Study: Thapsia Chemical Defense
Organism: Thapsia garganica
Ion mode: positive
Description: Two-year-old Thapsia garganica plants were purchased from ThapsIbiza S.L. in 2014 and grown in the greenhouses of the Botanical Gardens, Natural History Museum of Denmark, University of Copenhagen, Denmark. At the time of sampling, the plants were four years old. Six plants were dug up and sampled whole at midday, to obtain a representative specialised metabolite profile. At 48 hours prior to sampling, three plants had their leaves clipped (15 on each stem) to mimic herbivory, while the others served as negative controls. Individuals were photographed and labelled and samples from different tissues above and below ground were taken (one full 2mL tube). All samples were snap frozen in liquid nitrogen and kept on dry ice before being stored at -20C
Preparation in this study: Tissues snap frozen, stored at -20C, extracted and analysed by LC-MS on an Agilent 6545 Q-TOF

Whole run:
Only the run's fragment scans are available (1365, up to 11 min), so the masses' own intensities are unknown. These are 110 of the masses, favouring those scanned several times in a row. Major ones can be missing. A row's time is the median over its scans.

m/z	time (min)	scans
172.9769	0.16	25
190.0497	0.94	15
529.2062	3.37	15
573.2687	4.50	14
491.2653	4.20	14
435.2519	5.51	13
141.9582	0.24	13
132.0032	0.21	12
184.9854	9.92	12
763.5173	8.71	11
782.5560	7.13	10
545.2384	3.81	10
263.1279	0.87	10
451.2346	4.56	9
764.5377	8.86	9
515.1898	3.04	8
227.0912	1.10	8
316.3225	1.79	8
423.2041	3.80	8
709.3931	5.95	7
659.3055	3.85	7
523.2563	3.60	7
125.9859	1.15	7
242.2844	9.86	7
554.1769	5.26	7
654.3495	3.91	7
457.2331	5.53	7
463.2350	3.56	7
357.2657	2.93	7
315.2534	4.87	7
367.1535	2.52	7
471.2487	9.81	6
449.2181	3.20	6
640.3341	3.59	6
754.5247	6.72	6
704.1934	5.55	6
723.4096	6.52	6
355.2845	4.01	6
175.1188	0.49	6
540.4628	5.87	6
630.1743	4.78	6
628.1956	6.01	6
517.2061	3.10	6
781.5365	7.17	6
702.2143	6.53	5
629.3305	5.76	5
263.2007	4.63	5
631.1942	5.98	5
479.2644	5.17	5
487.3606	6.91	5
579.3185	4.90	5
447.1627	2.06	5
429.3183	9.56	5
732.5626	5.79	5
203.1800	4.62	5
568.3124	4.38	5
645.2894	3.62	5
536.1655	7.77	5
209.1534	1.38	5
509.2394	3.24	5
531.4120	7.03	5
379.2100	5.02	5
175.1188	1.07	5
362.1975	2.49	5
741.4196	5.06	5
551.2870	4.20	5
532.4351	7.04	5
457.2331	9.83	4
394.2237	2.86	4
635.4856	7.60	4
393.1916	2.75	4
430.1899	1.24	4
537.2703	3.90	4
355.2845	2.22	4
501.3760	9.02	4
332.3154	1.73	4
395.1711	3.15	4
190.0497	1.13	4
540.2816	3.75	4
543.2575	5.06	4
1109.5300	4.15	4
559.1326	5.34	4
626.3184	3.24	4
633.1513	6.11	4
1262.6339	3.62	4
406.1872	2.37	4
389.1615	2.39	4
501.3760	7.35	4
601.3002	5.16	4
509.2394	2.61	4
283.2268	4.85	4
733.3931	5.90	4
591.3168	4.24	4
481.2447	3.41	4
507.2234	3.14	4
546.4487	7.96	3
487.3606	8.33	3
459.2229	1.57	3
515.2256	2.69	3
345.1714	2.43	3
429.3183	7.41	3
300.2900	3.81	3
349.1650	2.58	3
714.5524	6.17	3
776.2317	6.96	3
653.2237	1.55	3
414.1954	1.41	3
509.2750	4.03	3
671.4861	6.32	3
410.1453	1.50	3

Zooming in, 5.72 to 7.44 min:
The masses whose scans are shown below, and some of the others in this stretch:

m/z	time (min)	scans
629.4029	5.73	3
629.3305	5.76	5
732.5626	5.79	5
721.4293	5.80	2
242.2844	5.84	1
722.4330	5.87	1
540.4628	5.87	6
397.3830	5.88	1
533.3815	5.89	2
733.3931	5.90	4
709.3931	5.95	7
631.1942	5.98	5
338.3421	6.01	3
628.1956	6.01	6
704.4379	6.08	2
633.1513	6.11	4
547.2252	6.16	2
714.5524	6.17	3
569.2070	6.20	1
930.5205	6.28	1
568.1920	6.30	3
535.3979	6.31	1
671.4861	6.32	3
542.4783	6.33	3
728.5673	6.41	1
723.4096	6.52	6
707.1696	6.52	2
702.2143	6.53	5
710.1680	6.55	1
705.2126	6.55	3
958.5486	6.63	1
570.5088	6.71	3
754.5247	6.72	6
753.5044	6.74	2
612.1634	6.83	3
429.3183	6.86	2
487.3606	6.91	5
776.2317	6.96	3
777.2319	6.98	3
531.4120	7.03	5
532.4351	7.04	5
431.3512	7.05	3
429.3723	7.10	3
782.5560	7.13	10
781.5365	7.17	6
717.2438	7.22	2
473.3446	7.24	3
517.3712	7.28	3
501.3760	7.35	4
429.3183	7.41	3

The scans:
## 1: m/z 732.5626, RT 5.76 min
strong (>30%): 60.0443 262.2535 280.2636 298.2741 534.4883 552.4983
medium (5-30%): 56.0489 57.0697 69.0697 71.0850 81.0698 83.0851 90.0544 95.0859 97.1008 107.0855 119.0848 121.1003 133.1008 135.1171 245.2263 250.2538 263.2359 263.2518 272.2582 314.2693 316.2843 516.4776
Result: C40H78NO10+; most likely C40H77NO10 as [M+H]+. No structure assigned. Estimated probability 0.98. Class: Sphingolipids.
Annotated peaks:
  56.0489 C3H6N+
  57.0697 C4H9+
  60.0443 C2H6NO+
  69.0697 C5H9+
  71.0850 C5H11+
  81.0698 C6H9+
  83.0851 C6H11+
  90.0544 C3H8NO2+
  95.0859 C7H11+
  97.1008 C7H13+
  107.0855 C8H11+
  119.0848 C9H11+
  121.1003 C9H13+
  133.1008 C10H13+
  135.1171 C10H15+
  245.2263 C18H29+
  263.2359 C18H31O+
  272.2582 C16H34NO2+
  280.2636 C18H34NO+
  298.2741 C18H36NO2+
  314.2693 C18H36NO3+
  316.2843 C18H38NO3+
  534.4883 C34H64NO3+
  552.4983 C34H66NO4+

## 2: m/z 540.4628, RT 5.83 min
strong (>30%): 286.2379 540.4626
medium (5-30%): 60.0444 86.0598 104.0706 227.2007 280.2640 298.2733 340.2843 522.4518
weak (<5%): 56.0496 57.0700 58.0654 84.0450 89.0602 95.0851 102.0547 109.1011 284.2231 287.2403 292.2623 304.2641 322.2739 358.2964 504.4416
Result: Best ion formula, uncertain: C32H62NO5+. Estimated probability 0.77.
Annotated peaks:
  60.0444 C2H6NO+
  86.0598 C4H8NO+
  104.0706 C4H10NO2+
  227.2007 C14H27O2+
  280.2640 C18H34NO+
  286.2379 C16H32NO3+
  298.2733 C18H36NO2+
  322.2739 C20H36NO2+
  340.2843 C20H38NO3+
  522.4518 C32H60NO4+ (loss of H2O)
  540.4626 precursor

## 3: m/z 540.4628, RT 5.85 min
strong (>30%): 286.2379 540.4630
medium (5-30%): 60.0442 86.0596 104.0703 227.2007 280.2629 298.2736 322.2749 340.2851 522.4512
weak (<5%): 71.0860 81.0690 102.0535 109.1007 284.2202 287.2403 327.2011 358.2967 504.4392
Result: Best ion formula, uncertain: C32H62NO5+. Estimated probability 0.77.
Annotated peaks:
  60.0442 C2H6NO+
  86.0596 C4H8NO+
  104.0703 C4H10NO2+
  227.2007 C14H27O2+
  280.2629 C18H34NO+
  286.2379 C16H32NO3+
  298.2736 C18H36NO2+
  340.2851 C20H38NO3+
  522.4512 C32H60NO4+ (loss of H2O)
  540.4630 precursor

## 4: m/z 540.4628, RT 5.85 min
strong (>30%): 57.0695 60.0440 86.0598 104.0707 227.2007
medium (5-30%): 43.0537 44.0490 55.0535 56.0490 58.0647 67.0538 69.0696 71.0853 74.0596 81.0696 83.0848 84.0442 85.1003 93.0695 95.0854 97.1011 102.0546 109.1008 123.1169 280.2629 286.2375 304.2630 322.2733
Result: Best ion formula, uncertain: C32H62NO5+. Estimated probability 0.59.
Annotated peaks:
  43.0537 C3H7+
  44.0490 C2H6N+
  55.0535 C4H7+
  56.0490 C3H6N+
  57.0695 C4H9+
  58.0647 C3H8N+
  60.0440 C2H6NO+
  67.0538 C5H7+
  69.0696 C5H9+
  71.0853 C5H11+
  74.0596 C3H8NO+
  81.0696 C6H9+
  83.0848 C6H11+
  84.0442 C4H6NO+
  85.1003 C6H13+
  86.0598 C4H8NO+
  93.0695 C7H9+
  95.0854 C7H11+
  97.1011 C7H13+
  102.0546 C4H8NO2+
  104.0707 C4H10NO2+
  109.1008 C8H13+
  123.1169 C9H15+
  227.2007 C14H27O2+
  280.2629 C18H34NO+
  286.2375 C16H32NO3+
  322.2733 C20H36NO2+

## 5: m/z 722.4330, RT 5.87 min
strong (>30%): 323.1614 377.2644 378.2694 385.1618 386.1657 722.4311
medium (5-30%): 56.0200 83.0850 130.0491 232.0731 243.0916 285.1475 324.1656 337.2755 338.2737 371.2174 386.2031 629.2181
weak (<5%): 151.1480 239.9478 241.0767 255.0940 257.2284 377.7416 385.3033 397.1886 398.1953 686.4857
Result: Fragments with one fitting formula: 151.1480 C11H19+, 130.0491 C5H8NO3+, 83.0850 C6H11+.

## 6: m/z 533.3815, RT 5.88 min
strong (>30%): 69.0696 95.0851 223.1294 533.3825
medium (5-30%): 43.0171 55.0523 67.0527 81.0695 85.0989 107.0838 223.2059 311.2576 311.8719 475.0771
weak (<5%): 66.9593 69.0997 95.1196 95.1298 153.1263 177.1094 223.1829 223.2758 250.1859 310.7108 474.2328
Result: Fragments with one fitting formula: 95.0851 C7H11+, 81.0695 C6H9+, 69.0696 C5H9+, 43.0171 C2H3O+. Formula candidates: C30H54NaO6+, score 0.12.

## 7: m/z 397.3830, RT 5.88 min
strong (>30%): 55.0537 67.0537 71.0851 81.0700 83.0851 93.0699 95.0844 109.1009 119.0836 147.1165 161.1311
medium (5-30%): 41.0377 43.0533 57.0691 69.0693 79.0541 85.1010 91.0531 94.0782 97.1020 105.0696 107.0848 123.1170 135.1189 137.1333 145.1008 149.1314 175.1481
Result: The ion is C29H49+. Estimated probability 0.92. Class: Steroids and steroid derivatives.
Annotated peaks:
  41.0377 C3H5+
  43.0533 C3H7+
  55.0537 C4H7+
  57.0691 C4H9+
  67.0537 C5H7+
  69.0693 C5H9+
  71.0851 C5H11+
  79.0541 C6H7+
  81.0700 C6H9+
  83.0851 C6H11+
  85.1010 C6H13+
  91.0531 C7H7+
  93.0699 C7H9+
  95.0844 C7H11+
  105.0696 C8H9+
  107.0848 C8H11+
  109.1009 C8H13+
  123.1170 C9H15+
  145.1008 C11H13+
  147.1165 C11H15+
  149.1314 C11H17+
  161.1311 C12H17+
  175.1481 C13H19+

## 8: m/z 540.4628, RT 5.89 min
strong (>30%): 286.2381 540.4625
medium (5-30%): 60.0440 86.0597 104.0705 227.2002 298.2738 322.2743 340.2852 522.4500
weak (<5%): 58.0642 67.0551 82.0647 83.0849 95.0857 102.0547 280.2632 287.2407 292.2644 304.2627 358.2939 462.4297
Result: Best ion formula, uncertain: C32H62NO5+. Estimated probability 0.77.
Annotated peaks:
  60.0440 C2H6NO+
  86.0597 C4H8NO+
  104.0705 C4H10NO2+
  227.2002 C14H27O2+
  280.2632 C18H34NO+
  286.2381 C16H32NO3+
  298.2738 C18H36NO2+
  322.2743 C20H36NO2+
  340.2852 C20H38NO3+
  522.4500 C32H60NO4+ (loss of H2O)
  540.4625 precursor

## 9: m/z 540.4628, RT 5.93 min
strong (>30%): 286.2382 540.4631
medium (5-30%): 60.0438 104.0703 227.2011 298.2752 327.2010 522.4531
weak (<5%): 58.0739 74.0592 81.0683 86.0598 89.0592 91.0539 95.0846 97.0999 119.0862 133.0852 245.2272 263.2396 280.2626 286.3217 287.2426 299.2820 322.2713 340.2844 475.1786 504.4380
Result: Best ion formula, uncertain: C32H62NO5+. Estimated probability 0.77.
Annotated peaks:
  60.0438 C2H6NO+
  95.0846 C7H11+
  104.0703 C4H10NO2+
  280.2626 C18H34NO+
  286.2382 C16H32NO3+
  540.4631 precursor

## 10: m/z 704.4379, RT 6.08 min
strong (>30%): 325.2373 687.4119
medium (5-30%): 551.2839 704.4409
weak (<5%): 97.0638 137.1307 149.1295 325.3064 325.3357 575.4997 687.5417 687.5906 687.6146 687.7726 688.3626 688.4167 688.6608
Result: No annotation.

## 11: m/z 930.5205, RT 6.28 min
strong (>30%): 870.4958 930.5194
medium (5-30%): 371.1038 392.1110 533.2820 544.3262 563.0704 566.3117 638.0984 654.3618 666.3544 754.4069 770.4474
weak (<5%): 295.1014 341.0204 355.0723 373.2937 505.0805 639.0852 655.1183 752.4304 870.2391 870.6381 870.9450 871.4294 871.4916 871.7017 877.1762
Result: C48H77NNaO15+; most likely C48H77NO15 as [M+Na]+. No structure assigned. Estimated probability 0.75.
Ranked candidates for C48H77NO15 [M+Na]+:
  COC1CC2OC(CC3OC23)CC(OC)C2(CO2)C(OC)CC(OC)C(C)C(C(C)C(OC(C)=O)C(C)CCC(=O)C(C)C(OC)C(C)C=CN(C)C=O)OC(=O)C=CC(C)=CC1O (in silico): 0.04
  COC1CC2C=CCC(CC(OC)C3(CO3)C(OC)CC(OC)C(C)C(C(CO)C(OC(C)=O)C(C)CCC(=O)C(C)C(OC)C(C)C=CN(C)C=O)OC(=O)C=CC(C)=CC1O)O2 (in silico): 0.03
  COC1CC2C=CCC(CC(OC)C3(CO3)C(OC)C(O)C(OC)C(C)C(C(C)C(OC(C)=O)C(C)CCC(=O)C(C)C(OC)C(C)C=CN(C)C=O)OC(=O)C=CC(C)=CC1O)O2 (in silico): 0.03
  COC1CC(OC)C2(CO2)C(OC)CC2CC=CC(CC(OC)C(O)C3OC3(C)C=CC(=O)OC(C(C)C(OC(C)=O)C(C)CCC(=O)C(C)C(OC)C(C)C=CN(C)C=O)C1C)O2 (in silico): 0.03
  not listed: 0.87
Annotated peaks:
  295.1014 C11H19O9+
  544.3262 C31H46NO7+
  752.4304 C41H63NNaO10+
  754.4069 C37H63NaO14+•
  770.4474 C43H64NO11+
  870.4958 C46H73NNaO13+ (loss of C2H4O2)
  930.5194 precursor

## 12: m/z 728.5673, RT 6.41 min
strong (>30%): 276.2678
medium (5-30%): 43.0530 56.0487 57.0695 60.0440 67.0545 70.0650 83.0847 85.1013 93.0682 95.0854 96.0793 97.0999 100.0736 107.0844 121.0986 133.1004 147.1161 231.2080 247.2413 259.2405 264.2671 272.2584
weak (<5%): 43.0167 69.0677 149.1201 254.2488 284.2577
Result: [M+H]+ of HexCer 35:2;O3, C41H77NO9. Estimated probability 0.90.
Annotated peaks:
  43.0167 C2H3O+
  56.0487 C3H6N+
  57.0695 C4H9+
  60.0440 C2H6NO+
  67.0545 C5H7+
  70.0650 C4H8N+
  83.0847 C6H11+
  85.1013 C6H13+
  95.0854 C7H11+
  107.0844 C8H11+
  133.1004 C10H13+
  147.1161 C11H15+
  247.2413 C18H31+
  259.2405 C19H31+
  264.2671 C18H34N+
  272.2584 C16H34NO2+
  276.2678 C19H34N+
  284.2577 C17H34NO2+

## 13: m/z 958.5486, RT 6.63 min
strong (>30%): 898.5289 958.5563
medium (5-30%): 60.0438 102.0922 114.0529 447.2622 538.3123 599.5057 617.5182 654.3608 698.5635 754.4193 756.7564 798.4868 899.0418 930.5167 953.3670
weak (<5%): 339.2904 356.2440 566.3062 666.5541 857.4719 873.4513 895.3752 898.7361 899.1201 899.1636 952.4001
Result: Precursor loses C2H4 to 930.5167. Fragments with one fitting formula: 60.0438 C2H6NO+.

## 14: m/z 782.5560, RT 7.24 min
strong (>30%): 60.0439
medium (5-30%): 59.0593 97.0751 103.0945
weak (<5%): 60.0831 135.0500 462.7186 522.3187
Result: Fragments with one fitting formula: 97.0751 C5H9N2+, 60.0439 C2H6NO+.

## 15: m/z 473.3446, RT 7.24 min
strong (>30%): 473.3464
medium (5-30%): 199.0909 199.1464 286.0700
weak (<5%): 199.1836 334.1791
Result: Best ion formula, uncertain: C24H50NaO7+. A better scan would help confirm this.

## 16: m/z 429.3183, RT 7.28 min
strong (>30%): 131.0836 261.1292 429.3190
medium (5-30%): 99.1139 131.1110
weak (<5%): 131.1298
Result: Best ion formula, uncertain: C22H46NaO6+. A better scan would help confirm this. Estimated probability 0.70.
Annotated peaks:
  261.1292 C10H22NaO6+
  429.3190 precursor

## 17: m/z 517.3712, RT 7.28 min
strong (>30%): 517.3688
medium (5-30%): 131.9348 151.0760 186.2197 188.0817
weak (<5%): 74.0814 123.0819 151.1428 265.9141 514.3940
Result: Best ion formula, uncertain: C26H54NaO8+. Another ion of the same compound would help confirm this.

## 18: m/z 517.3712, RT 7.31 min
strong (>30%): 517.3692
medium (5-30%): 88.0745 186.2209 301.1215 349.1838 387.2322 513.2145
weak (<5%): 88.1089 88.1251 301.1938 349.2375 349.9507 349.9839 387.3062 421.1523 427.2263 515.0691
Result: Best ion formula, uncertain: C26H54NaO8+. A better scan would help confirm this.

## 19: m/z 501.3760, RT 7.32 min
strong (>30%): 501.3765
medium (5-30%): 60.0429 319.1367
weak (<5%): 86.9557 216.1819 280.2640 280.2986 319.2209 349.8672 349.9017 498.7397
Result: Best ion formula, uncertain: C26H54NaO7+. A better scan would help confirm this.

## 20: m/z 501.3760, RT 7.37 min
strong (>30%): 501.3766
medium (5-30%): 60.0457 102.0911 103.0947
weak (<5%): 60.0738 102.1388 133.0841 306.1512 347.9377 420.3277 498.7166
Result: Best ion formula, uncertain: C26H54NaO7+. A better scan would help confirm this.

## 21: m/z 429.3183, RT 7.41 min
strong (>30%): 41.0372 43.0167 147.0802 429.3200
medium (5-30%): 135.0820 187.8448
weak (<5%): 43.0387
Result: Best ion formula, uncertain: C22H46NaO6+. A better scan would help confirm this.

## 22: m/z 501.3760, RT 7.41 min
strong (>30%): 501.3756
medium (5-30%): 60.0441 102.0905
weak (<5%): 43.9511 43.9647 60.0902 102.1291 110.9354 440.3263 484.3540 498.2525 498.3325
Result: Best ion formula, uncertain: C26H54NaO7+. A better scan would help confirm this.

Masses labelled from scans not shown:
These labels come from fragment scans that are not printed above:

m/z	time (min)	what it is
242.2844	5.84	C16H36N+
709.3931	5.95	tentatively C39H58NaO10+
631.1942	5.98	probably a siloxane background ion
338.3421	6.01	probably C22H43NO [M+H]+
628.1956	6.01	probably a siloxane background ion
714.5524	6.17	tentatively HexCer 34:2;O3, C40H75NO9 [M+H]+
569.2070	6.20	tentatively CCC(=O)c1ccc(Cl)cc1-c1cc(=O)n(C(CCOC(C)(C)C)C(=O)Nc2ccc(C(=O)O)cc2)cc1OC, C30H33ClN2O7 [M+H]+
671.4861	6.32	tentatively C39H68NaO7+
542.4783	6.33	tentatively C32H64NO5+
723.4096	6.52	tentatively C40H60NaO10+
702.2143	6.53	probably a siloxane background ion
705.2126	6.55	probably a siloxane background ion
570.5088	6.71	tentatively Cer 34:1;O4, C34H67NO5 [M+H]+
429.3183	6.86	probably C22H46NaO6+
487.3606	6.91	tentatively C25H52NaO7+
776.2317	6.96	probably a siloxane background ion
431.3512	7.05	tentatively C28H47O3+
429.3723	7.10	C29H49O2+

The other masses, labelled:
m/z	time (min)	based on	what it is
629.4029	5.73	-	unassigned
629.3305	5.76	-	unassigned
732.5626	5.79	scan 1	probably C40H77NO10 [M+H]+
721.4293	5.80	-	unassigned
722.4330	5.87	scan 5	unassigned
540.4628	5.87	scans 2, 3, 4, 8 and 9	tentatively C32H62NO5+
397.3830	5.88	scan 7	C29H49+
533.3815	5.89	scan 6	unassigned
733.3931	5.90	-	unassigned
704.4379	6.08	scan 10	unassigned
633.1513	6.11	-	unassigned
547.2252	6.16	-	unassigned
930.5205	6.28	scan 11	probably C48H77NO15 [M+Na]+
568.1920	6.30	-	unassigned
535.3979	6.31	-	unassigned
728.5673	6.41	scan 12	HexCer 35:2;O3, C41H77NO9 [M+H]+
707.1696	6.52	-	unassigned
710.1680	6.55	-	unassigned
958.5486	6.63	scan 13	unassigned
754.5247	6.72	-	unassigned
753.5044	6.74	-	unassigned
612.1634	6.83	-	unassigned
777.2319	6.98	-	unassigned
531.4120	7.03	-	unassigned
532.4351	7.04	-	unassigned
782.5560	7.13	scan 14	unassigned
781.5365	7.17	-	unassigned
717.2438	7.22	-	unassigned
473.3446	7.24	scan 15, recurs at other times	tentatively C24H50NaO7+ (perhaps background, or a peak's tail)
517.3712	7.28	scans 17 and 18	tentatively C26H54NaO8+
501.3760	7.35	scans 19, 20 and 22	tentatively C26H54NaO7+
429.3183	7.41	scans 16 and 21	tentatively C22H46NaO6+